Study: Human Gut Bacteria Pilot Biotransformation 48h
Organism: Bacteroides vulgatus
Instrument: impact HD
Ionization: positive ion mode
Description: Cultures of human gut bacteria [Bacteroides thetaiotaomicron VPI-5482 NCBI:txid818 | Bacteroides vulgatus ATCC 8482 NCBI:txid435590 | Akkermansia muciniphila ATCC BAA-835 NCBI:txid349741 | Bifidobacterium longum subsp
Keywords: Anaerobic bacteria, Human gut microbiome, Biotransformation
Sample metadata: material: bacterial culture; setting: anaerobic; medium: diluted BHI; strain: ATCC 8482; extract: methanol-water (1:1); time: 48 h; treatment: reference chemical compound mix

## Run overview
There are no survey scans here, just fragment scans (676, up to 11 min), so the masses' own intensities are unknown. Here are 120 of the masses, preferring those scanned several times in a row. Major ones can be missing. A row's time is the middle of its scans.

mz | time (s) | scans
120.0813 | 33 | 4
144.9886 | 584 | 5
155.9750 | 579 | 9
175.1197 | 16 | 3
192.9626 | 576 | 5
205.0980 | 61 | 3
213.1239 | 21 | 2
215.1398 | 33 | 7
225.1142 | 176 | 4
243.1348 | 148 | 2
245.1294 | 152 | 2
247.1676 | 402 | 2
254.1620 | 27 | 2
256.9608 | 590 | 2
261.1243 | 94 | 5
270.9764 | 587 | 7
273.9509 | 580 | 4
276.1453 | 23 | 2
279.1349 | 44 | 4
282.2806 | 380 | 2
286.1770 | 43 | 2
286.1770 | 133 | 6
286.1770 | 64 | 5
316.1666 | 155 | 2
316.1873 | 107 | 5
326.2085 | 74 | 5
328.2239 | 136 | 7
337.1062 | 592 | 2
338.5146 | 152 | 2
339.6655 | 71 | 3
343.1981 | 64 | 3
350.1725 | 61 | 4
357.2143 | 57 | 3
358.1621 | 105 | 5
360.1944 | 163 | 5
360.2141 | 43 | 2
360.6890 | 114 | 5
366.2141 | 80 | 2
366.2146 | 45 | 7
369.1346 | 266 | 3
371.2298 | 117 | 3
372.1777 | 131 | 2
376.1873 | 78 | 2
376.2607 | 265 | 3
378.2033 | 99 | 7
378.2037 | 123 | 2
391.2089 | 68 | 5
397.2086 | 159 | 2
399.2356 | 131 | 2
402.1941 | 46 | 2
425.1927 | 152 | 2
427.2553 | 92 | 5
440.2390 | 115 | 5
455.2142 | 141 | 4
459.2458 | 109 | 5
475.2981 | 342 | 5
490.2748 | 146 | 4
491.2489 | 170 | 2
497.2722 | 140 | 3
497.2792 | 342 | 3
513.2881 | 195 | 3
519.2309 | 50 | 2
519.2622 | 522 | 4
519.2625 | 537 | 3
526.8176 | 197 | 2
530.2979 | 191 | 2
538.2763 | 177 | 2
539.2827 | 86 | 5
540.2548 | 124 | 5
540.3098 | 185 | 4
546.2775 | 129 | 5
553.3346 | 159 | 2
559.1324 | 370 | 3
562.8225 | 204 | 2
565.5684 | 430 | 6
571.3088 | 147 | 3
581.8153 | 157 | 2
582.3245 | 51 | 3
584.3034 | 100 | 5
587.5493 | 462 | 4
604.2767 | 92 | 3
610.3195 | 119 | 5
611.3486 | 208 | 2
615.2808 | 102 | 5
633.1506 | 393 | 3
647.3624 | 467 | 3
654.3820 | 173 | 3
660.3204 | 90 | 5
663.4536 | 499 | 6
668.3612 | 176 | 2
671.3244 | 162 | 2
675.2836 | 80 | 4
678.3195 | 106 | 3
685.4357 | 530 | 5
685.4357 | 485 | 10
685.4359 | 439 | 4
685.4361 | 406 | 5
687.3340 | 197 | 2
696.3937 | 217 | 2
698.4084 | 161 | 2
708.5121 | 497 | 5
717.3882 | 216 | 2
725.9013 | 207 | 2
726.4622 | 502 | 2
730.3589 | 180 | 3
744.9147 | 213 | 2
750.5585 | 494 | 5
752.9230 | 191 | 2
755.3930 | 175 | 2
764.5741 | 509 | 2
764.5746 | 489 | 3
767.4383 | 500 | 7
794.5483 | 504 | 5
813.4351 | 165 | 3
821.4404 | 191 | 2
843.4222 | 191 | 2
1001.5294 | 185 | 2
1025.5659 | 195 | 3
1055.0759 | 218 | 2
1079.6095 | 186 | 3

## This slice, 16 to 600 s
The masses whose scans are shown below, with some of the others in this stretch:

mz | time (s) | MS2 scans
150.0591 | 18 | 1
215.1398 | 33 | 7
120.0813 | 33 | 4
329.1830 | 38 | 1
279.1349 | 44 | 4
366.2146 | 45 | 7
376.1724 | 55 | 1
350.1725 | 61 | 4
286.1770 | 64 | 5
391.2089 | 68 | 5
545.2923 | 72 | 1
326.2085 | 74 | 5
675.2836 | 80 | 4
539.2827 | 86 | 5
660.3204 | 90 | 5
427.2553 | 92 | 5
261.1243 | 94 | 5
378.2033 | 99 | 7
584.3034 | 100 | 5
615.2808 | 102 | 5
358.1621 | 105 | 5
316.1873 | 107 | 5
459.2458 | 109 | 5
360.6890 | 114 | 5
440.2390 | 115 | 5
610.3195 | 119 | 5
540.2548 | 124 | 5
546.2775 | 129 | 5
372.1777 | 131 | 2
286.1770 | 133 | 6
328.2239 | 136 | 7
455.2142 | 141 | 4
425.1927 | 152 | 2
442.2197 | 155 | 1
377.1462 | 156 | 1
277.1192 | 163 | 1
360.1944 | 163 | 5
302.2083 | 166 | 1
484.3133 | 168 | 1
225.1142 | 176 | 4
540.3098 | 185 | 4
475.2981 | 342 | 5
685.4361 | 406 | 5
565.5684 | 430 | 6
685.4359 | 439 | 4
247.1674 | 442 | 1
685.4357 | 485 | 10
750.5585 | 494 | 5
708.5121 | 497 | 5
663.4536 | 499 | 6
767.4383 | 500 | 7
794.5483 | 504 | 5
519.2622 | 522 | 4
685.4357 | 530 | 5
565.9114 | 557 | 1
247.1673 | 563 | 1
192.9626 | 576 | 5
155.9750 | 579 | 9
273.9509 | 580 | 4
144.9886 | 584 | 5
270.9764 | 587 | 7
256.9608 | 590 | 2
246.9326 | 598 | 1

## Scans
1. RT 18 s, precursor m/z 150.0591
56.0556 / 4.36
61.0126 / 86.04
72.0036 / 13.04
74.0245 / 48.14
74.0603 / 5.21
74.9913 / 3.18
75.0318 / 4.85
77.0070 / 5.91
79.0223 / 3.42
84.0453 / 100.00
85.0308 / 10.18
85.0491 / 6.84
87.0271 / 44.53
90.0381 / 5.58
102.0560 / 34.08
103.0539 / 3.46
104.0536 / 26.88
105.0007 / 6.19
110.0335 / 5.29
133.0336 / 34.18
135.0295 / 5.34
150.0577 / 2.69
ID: The ion is C5H12NO2S+. Confidence 1.00. Class: Carboxylic acids and derivatives.
Assigned peaks:
- 74.0245 C2H4NO2+ loss of C3H8S
- 74.0603 C3H8NO+ loss of C2H4OS
- 84.0453 C4H6NO+
- 87.0271 C4H7S+ loss of CH5NO2
- 90.0381 C3H8NS+ loss of C2H4O2
- 102.0560 C4H8NO2+ loss of CH4S
- 104.0536 C4H10NS+ loss of CH2O2
- 105.0007 C3H5O2S+ loss of C2H7N
- 150.0577 C5H12NO2S+ precursor

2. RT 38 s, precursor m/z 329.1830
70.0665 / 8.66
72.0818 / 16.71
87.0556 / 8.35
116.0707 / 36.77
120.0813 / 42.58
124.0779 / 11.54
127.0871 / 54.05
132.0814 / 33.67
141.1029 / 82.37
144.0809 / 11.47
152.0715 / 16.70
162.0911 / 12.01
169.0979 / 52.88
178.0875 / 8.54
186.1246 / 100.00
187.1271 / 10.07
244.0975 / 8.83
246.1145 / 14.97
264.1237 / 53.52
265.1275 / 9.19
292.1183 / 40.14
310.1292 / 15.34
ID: C14H25N4O5+; most likely C14H24N4O5 as [M+H]+. No structure assigned. Confidence 1.00.
Assigned peaks:
- 72.0818 C4H10N+
- 87.0556 C3H7N2O+
- 116.0707 C5H10NO2+
- 120.0813 C8H10N+
- 127.0871 C6H11N2O+
- 132.0814 C9H10N+
- 141.1029 C7H13N2O+
- 144.0809 C10H10N+
- 152.0715 C8H10NO2+
- 162.0911 C8H10N4+•
- 169.0979 C8H13N2O2+
- 178.0875 C10H12NO2+
- 186.1246 C8H16N3O2+
Candidates for C14H24N4O5 [M+H]+, with the chance of each:
- Asn-Val-Pro, CC(C)C(NC(=O)C(N)CC(N)=O)C(=O)N1CCCC1C(=O)O: 0.48
- something else: 0.52

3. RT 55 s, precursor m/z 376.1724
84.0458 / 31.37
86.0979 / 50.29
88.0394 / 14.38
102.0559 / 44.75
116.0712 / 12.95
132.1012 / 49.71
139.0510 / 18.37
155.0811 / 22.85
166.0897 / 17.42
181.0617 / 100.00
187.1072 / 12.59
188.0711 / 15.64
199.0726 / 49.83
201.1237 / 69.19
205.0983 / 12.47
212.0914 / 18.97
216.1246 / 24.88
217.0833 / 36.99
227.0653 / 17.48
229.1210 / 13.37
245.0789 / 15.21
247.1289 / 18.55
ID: C15H26N3O8+; most likely C15H25N3O8 as [M+H]+. No structure assigned. Confidence 0.95.
Assigned peaks:
- 88.0394 C3H6NO2+
- 102.0559 C4H8NO2+
- 116.0712 C5H10NO2+
- 139.0510 C6H7N2O2+
- 181.0617 C8H9N2O3+
- 188.0711 C11H10NO2+
- 199.0726 C8H11N2O4+
- 201.1237 C9H17N2O3+
- 205.0983 C11H13N2O2+
- 216.1246 C10H18NO4+
- 217.0833 C8H13N2O5+
- 245.0789 C9H13N2O6+
Candidates for C15H25N3O8 [M+H]+, with the chance of each:
- Glu-Asp-Leu, CC(C)CC(NC(=O)C(CC(=O)O)NC(=O)C(N)CCC(=O)O)C(=O)O: 0.18
- Glu-Asp-Ile, CCC(C)C(NC(=O)C(CC(=O)O)NC(=O)C(N)CCC(=O)O)C(=O)O: 0.08
- something else: 0.74

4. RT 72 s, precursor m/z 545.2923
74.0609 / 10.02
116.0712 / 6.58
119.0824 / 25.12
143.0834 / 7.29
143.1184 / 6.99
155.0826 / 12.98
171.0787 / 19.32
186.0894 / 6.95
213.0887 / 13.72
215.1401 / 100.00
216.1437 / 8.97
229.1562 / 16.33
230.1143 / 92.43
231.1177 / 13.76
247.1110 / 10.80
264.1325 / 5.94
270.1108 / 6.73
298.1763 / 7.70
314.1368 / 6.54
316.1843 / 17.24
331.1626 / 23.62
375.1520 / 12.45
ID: C23H41N6O9+; most likely C23H40N6O9 as [M+H]+. No structure assigned. Confidence 0.94. Class: Carboxylic acids and derivatives.
Assigned peaks:
- 74.0609 C3H8NO+
- 116.0712 C5H10NO2+
- 119.0824 C4H11N2O2+
- 143.1184 C7H15N2O+
- 155.0826 C7H11N2O2+
- 215.1401 C10H19N2O3+
- 229.1562 C11H21N2O3+
- 230.1143 C9H16N3O4+
- 247.1110 C16H13N3+•
- 264.1325 C8H18N5O5+
- 314.1368 C13H20N3O6+
- 316.1843 C9H26N5O7+
- 331.1626 C13H23N4O6+
- 375.1520 C14H23N4O8+
Candidates for C23H40N6O9 [M+H]+, with the chance of each:
- CC(C)C(NC(=O)C1CCCN1C(=O)C(NC(=O)C(CCC(N)=O)NC(=O)C(N)C(C)O)C(C)O)C(=O)O (in silico): 0.22
- something else: 0.78

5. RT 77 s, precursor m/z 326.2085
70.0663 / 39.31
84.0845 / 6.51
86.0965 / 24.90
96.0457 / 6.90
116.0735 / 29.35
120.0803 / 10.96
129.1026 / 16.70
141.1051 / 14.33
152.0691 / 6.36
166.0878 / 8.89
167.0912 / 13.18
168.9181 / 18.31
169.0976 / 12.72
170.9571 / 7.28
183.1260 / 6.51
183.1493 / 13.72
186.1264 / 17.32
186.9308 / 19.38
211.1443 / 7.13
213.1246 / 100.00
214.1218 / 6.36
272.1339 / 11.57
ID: C16H28N3O4+; most likely C16H27N3O4 as [M+H]+. No structure assigned. Confidence 0.97. Class: Polypeptides.
Assigned peaks:
- 70.0663 C4H8N+
- 86.0965 C5H12N+
- 96.0457 C5H6NO+
- 129.1026 C6H13N2O+
- 166.0878 C9H12NO2+
- 169.0976 C8H13N2O2+
- 183.1493 C10H19N2O+
- 211.1443 C11H19N2O2+
- 213.1246 C10H17N2O3+
Candidates for C16H27N3O4 [M+H]+, with the chance of each:
- Leu-Pro-Pro, CC(C)CC(N)C(=O)N1CCCC1C(=O)N1CCCC1C(=O)O: 0.49
- Ile-Pro-Pro, CCC(C)C(N)C(=O)N1CCCC1C(=O)N1CCCC1C(=O)O: 0.32
- something else: 0.19

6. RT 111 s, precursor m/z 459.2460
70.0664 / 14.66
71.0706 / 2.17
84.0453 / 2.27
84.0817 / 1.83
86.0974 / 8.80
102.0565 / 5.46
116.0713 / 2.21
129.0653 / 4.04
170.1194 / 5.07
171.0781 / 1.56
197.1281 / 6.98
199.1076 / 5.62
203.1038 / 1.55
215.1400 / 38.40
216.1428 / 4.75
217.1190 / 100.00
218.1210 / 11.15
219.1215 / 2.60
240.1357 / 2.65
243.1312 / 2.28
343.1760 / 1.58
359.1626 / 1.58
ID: The ion is C20H35N4O8+. Confidence 0.93. Class: Polypeptides.
Assigned peaks:
- 70.0664 C4H8N+
- 86.0974 C5H12N+
- 170.1194 C9H16NO2+
- 215.1400 C10H19N2O3+
- 217.1190 C9H17N2O4+

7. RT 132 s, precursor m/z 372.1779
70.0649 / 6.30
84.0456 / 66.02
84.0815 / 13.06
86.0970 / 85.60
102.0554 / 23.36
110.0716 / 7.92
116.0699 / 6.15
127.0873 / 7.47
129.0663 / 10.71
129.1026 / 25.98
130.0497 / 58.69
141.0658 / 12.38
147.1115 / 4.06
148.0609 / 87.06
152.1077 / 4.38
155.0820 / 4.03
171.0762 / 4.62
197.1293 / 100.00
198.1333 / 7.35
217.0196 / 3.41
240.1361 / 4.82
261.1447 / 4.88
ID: C16H26N3O7+; most likely C16H25N3O7 as [M+H]+. No structure assigned. Confidence 0.91. Class: Polypeptides.
Assigned peaks:
- 70.0649 C4H8N+
- 84.0456 C4H6NO+
- 84.0815 C5H10N+
- 86.0970 C5H12N+
- 102.0554 C4H8NO2+
- 110.0716 C5H8N3+
- 127.0873 C6H11N2O+
- 129.0663 C5H9N2O2+
- 129.1026 C6H13N2O+
- 130.0497 C5H8NO3+
- 141.0658 C6H9N2O2+
- 148.0609 C5H10NO4+
- 152.1077 C9H14NO+
- 155.0820 C7H11N2O2+
- 197.1293 C10H17N2O2+
- 240.1361 C11H18N3O3+
- 261.1447 C11H21N2O5+
Candidates, with the chance of each:
- CC(C)CC(NC(=O)C1CCC(=O)N1)C(=O)NC(CCC(=O)O)C(=O)O as [M+H]+ (in silico): 0.15
- Glu-Leu-Glu, CC(C)CC(NC(=O)C(N)CCC(=O)O)C(=O)NC(CCC(=O)O)C(=O)O as [M+H-H2O]+: 0.10
- something else: 0.75

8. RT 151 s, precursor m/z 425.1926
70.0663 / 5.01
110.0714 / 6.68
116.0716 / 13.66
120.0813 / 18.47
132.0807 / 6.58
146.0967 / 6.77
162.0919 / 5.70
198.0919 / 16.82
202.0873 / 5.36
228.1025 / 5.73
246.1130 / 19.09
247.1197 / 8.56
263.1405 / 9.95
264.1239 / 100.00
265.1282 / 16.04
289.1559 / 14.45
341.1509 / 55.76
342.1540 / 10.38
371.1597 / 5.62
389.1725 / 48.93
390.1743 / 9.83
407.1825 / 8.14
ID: C20H29N2O8+; most likely C20H28N2O8 as [M+H]+. No structure assigned. Confidence 0.99. Class: Carboxylic acids and derivatives.
Assigned peaks:
- 70.0663 C4H8N+
- 116.0716 C5H10NO2+
- 120.0813 C8H10N+
- 132.0807 C9H10N+
- 146.0967 C10H12N+
- 162.0919 C10H12NO+
- 198.0919 C13H12NO+
- 202.0873 C12H12NO2+
- 228.1025 C14H14NO2+
- 246.1130 C14H16NO3+
- 247.1197 C11H19O6+
- 263.1405 C14H19N2O3+
- 264.1239 C14H18NO4+
- 289.1559 C16H21N2O3+
- 341.1509 C19H21N2O4+
- 389.1725 C20H25N2O6+ loss of 2 H2O
- 407.1825 C20H27N2O7+ loss of H2O
Candidates for C20H28N2O8 [M+H]+, with the chance of each:
- O=C(CNC(Cc1ccccc1)C(=O)N1CCCC1C(=O)O)C(O)C(O)C(O)CO (in silico): 0.19
- O=C(O)C1CCCN1C(=O)C(Cc1ccccc1)NCC1(O)OC(CO)C(O)C1O (in silico): 0.04
- something else: 0.77

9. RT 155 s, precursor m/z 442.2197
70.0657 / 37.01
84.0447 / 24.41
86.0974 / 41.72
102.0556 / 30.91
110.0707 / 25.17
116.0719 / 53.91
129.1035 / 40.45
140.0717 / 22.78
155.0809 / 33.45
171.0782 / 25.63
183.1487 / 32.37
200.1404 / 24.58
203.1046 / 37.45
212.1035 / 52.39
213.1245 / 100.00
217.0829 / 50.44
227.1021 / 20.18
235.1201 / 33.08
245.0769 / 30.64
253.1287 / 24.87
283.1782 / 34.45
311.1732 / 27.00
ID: Tentative composition C20H32N3O8+. This ion alone may not settle the call. Confidence 0.84.
Assigned peaks:
- 70.0657 C4H8N+
- 84.0447 C4H6NO+
- 86.0974 C5H12N+
- 102.0556 C4H8NO2+
- 116.0719 C5H10NO2+
- 129.1035 C6H13N2O+
- 140.0717 C7H10NO2+
- 171.0782 C7H11N2O3+
- 200.1404 C9H18N3O2+
- 203.1046 C8H15N2O4+
- 212.1035 C9H14N3O3+
- 213.1245 C10H17N2O3+
- 217.0829 C8H13N2O5+
- 253.1287 C10H21O7+
- 283.1782 C15H25NO4+•
- 311.1732 C16H25NO5+•

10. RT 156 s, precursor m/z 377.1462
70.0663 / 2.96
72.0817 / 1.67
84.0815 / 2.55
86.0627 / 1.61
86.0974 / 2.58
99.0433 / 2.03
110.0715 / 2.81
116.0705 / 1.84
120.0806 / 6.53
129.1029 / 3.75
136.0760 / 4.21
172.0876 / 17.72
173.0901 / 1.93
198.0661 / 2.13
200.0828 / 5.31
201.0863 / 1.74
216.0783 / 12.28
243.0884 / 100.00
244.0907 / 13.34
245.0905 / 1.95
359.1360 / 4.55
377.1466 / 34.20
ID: Formula C17H20N4O6, ion [M+H]+. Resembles Riboflavin (Cc1cc2nc3c(=O)[nH]c(=O)nc-3n(CC(O)C(O)C(O)CO)c2cc1C) but not peak for peak; possibly an isomer. (Organoheterocyclic compounds > Pteridines and derivatives).
Assigned peaks:
- 172.0876 C10H10N3+
- 200.0828 C11H10N3O+
- 359.1360 C17H19N4O5+ loss of H2O
- 377.1466 C17H21N4O6+ precursor

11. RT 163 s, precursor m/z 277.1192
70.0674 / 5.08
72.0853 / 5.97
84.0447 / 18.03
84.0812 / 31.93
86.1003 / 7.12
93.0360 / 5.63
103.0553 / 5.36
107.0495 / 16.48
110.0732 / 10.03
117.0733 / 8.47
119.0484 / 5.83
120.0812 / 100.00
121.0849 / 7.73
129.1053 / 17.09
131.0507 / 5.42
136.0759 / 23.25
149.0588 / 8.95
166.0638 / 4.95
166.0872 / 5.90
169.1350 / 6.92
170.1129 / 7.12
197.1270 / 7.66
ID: The ion is C14H17N2O4+. Confidence 0.92. Class: Carboxylic acids and derivatives.
Assigned peaks:
- 84.0447 C4H6NO+
- 84.0812 C5H10N+
- 103.0553 C8H7+
- 107.0495 C7H7O+
- 120.0812 C8H10N+
- 131.0507 C9H7O+
- 136.0759 C8H10NO+
- 166.0872 C9H12NO2+
Candidates for C14H18N2O5 [M+H-H2O]+, with the chance of each:
- Glutamylphenylalanine, NC(CCC(=O)NC(Cc1ccccc1)C(=O)O)C(=O)O: 0.28
- something else: 0.72

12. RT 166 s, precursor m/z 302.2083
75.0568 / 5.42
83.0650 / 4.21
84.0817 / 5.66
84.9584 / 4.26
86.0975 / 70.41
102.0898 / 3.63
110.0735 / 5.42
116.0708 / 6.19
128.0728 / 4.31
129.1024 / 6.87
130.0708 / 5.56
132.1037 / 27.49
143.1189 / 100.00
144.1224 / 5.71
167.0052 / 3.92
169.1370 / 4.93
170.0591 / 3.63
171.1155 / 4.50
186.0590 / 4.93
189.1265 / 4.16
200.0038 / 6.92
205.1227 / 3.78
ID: C14H28N3O4+; most likely C14H27N3O4 as [M+H]+. No structure assigned. Confidence 0.95.
Assigned peaks:
- 84.0817 C5H10N+
- 86.0975 C5H12N+
- 116.0708 C5H10NO2+
- 129.1024 C6H13N2O+
- 143.1189 C7H15N2O+
Candidates for C14H27N3O4 [M+H]+, with the chance of each:
- Gly-Ile-Ile, CCC(C)C(NC(=O)C(NC(=O)CN)C(C)CC)C(=O)O: 0.17
- Gly-Leu-Ile, CCC(C)C(NC(=O)C(CC(C)C)NC(=O)CN)C(=O)O: 0.05
- Gly-Ile-Leu, CCC(C)C(NC(=O)CN)C(=O)NC(CC(C)C)C(=O)O: 0.04
- something else: 0.74

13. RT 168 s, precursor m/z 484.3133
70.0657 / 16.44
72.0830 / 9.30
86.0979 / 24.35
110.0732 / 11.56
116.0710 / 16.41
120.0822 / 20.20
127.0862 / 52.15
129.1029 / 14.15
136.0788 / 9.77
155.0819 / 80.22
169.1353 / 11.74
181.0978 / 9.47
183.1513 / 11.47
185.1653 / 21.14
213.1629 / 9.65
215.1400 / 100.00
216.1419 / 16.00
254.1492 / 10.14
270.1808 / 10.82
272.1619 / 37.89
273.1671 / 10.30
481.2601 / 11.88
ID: C23H42N5O6+; most likely C23H41N5O6 as [M+H]+. No structure assigned. Confidence 0.94. Class: Polypeptides.
Assigned peaks:
- 70.0657 C4H8N+
- 116.0710 C5H10NO2+
- 120.0822 C8H10N+
- 129.1029 C6H13N2O+
- 155.0819 C7H11N2O2+
- 169.1353 C9H17N2O+
- 181.0978 C9H13N2O2+
- 185.1653 C10H21N2O+
- 215.1400 C10H19N2O3+
- 272.1619 C12H22N3O4+
Candidates for C23H41N5O6 [M+H]+, with the chance of each:
- CC(C)CC(NC(=O)C(N)C(C)C)C(=O)NCC(=O)N1CCCC1C(=O)NC(C(=O)O)C(C)C: 0.47
- CCC(C)C(NC(=O)C(N)C(C)C)C(=O)NCC(=O)N1CCCC1C(=O)NC(C(=O)O)C(C)C (in silico): 0.04
- CCC(C)C(N)C(=O)NC(C(=O)NCC(=O)N1CCCC1C(=O)NC(C(=O)O)C(C)C)C(C)C (in silico): 0.04
- something else: 0.45

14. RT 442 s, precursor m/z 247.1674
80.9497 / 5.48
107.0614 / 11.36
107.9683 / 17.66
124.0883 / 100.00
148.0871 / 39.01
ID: The ion is C12H19N6+. Confidence 1.00.
Assigned peaks:
- 107.0614 C6H7N2+
- 124.0883 C6H10N3+
- 148.0871 C8H10N3+ loss of C4H9N3

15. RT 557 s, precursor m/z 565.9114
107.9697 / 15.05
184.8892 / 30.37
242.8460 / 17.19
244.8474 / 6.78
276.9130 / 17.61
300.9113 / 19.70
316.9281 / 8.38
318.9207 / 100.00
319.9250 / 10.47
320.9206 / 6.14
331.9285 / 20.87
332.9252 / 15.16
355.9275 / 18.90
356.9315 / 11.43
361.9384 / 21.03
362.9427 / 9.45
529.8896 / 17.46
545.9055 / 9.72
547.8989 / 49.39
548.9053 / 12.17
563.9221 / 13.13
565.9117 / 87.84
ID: Reads as inorganic or metal-containing ion. Confidence 0.80.

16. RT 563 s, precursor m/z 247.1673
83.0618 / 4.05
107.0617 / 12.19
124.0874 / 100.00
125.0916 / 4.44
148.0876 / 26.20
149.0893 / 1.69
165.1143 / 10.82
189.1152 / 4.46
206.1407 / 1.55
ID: Tentative composition C12H19N6+. Confidence 0.74.
Assigned peaks:
- 83.0618 C4H7N2+
- 107.0617 C6H7N2+
- 124.0874 C6H10N3+
- 148.0876 C8H10N3+ loss of C4H9N3
- 165.1143 C8H13N4+ loss of C4H6N2
- 189.1152 C10H13N4+ loss of C2H6N2

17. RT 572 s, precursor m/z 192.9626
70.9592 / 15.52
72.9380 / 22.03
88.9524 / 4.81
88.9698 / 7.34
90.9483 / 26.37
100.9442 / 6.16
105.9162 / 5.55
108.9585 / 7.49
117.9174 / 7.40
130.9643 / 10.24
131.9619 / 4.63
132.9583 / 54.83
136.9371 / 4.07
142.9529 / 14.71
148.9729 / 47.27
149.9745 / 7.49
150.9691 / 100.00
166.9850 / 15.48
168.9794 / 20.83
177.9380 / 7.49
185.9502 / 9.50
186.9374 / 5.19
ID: Reads as inorganic or metal-containing ion. Confidence 0.80.

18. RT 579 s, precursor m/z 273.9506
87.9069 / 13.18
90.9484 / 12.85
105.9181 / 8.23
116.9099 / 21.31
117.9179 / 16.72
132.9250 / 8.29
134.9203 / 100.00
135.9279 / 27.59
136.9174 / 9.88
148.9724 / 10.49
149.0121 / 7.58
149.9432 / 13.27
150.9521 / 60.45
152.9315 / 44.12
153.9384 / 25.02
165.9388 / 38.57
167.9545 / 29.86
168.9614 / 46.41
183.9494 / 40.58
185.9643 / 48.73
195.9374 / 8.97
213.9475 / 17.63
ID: Reads as inorganic or metal-containing ion. Confidence 0.80.

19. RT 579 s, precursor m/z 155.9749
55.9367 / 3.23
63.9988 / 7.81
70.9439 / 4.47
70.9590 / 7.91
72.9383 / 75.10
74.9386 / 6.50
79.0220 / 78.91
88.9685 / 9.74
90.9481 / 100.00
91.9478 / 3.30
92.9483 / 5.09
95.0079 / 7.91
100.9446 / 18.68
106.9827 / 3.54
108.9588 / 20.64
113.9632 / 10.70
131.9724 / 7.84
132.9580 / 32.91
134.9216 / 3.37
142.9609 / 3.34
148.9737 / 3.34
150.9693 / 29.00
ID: Reads as inorganic or metal-containing ion. Confidence 0.80.

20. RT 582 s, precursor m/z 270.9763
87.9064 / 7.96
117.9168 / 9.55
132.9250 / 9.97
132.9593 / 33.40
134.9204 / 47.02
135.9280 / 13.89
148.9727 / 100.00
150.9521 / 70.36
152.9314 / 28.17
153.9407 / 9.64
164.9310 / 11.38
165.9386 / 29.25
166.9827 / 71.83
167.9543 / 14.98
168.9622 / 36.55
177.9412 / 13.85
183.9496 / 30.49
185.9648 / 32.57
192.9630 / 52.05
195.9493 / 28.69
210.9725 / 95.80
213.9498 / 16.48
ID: Reads as inorganic or metal-containing ion. Confidence 0.80.

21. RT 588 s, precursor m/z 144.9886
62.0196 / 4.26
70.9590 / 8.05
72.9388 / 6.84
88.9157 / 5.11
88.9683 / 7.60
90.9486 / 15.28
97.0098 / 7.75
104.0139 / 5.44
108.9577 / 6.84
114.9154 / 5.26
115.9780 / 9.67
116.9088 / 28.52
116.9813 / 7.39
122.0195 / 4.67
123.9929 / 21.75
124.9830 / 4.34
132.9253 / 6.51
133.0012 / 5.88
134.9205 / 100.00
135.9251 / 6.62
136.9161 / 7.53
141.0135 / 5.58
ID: Reads as inorganic or metal-containing ion. Confidence 0.80.

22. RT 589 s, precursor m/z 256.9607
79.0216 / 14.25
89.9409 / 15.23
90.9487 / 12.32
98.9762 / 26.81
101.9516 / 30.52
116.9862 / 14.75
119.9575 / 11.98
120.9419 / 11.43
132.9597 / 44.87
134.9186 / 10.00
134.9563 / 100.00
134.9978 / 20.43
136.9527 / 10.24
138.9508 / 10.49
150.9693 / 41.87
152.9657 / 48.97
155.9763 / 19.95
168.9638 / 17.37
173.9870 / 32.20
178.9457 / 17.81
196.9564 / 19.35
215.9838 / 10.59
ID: Reads as inorganic or metal-containing ion. Confidence 0.80.

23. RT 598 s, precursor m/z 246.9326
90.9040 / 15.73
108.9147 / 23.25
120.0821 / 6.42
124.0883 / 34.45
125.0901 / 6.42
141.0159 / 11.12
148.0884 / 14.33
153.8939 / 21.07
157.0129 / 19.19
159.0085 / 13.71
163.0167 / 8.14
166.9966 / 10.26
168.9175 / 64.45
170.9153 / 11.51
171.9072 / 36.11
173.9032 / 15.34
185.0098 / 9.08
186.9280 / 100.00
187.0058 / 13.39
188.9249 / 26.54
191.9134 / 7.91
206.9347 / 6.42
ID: Reads as inorganic or metal-containing ion. This scan alone may not settle the call. Confidence 0.77.

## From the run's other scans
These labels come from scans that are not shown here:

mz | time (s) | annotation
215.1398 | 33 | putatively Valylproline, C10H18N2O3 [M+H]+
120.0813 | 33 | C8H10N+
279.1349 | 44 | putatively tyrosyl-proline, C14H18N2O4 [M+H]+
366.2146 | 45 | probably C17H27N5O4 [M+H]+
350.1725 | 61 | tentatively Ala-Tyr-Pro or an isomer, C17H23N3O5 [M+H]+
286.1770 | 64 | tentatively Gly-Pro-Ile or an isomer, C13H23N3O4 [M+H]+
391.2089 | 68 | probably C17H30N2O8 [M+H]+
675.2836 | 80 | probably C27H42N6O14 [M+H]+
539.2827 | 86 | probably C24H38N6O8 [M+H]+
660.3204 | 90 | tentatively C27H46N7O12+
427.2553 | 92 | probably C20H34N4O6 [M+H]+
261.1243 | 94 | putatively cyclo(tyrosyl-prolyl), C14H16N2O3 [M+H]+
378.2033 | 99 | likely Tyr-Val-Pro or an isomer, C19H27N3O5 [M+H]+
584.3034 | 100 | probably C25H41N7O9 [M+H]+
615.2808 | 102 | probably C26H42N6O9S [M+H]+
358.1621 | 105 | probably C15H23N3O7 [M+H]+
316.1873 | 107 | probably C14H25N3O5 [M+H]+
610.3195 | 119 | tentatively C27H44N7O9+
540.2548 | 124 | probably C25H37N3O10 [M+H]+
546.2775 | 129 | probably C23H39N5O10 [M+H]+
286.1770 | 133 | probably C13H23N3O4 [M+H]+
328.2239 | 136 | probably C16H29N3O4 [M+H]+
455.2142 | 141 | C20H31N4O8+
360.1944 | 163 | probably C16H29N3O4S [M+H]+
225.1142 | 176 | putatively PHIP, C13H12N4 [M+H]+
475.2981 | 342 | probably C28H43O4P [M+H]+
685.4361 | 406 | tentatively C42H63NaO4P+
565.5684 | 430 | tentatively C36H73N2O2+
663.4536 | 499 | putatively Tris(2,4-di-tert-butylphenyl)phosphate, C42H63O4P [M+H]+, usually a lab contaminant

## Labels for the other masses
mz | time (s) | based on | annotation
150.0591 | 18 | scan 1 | C5H12NO2S+
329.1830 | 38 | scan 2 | probably C14H24N4O5 [M+H]+
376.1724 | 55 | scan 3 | probably C15H25N3O8 [M+H]+
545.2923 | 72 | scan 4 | probably C23H40N6O9 [M+H]+
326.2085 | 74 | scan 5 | probably C16H27N3O4 [M+H]+
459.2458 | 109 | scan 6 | C20H35N4O8+
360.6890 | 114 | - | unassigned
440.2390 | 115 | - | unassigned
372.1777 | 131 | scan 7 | probably C16H25N3O7 [M+H]+
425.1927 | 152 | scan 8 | probably C20H28N2O8 [M+H]+
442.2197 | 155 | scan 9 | tentatively C20H32N3O8+
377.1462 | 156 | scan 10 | tentatively Riboflavin or an isomer, C17H20N4O6 [M+H]+
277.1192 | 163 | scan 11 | C14H17N2O4+
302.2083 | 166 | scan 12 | probably C14H27N3O4 [M+H]+
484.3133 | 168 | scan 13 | probably C23H41N5O6 [M+H]+
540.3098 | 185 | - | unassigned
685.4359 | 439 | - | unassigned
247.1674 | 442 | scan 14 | C12H19N6+
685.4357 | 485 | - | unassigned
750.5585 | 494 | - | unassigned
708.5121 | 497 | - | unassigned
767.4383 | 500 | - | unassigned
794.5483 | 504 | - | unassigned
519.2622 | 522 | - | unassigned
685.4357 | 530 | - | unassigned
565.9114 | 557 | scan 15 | probably an inorganic or metal-containing ion
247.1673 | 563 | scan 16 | tentatively C12H19N6+
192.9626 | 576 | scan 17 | probably an inorganic or metal-containing ion
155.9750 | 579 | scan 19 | probably an inorganic or metal-containing ion
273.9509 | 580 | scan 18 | probably an inorganic or metal-containing ion
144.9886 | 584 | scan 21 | probably an inorganic or metal-containing ion
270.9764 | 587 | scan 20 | probably an inorganic or metal-containing ion
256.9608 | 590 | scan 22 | probably an inorganic or metal-containing ion
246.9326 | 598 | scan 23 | probably an inorganic or metal-containing ion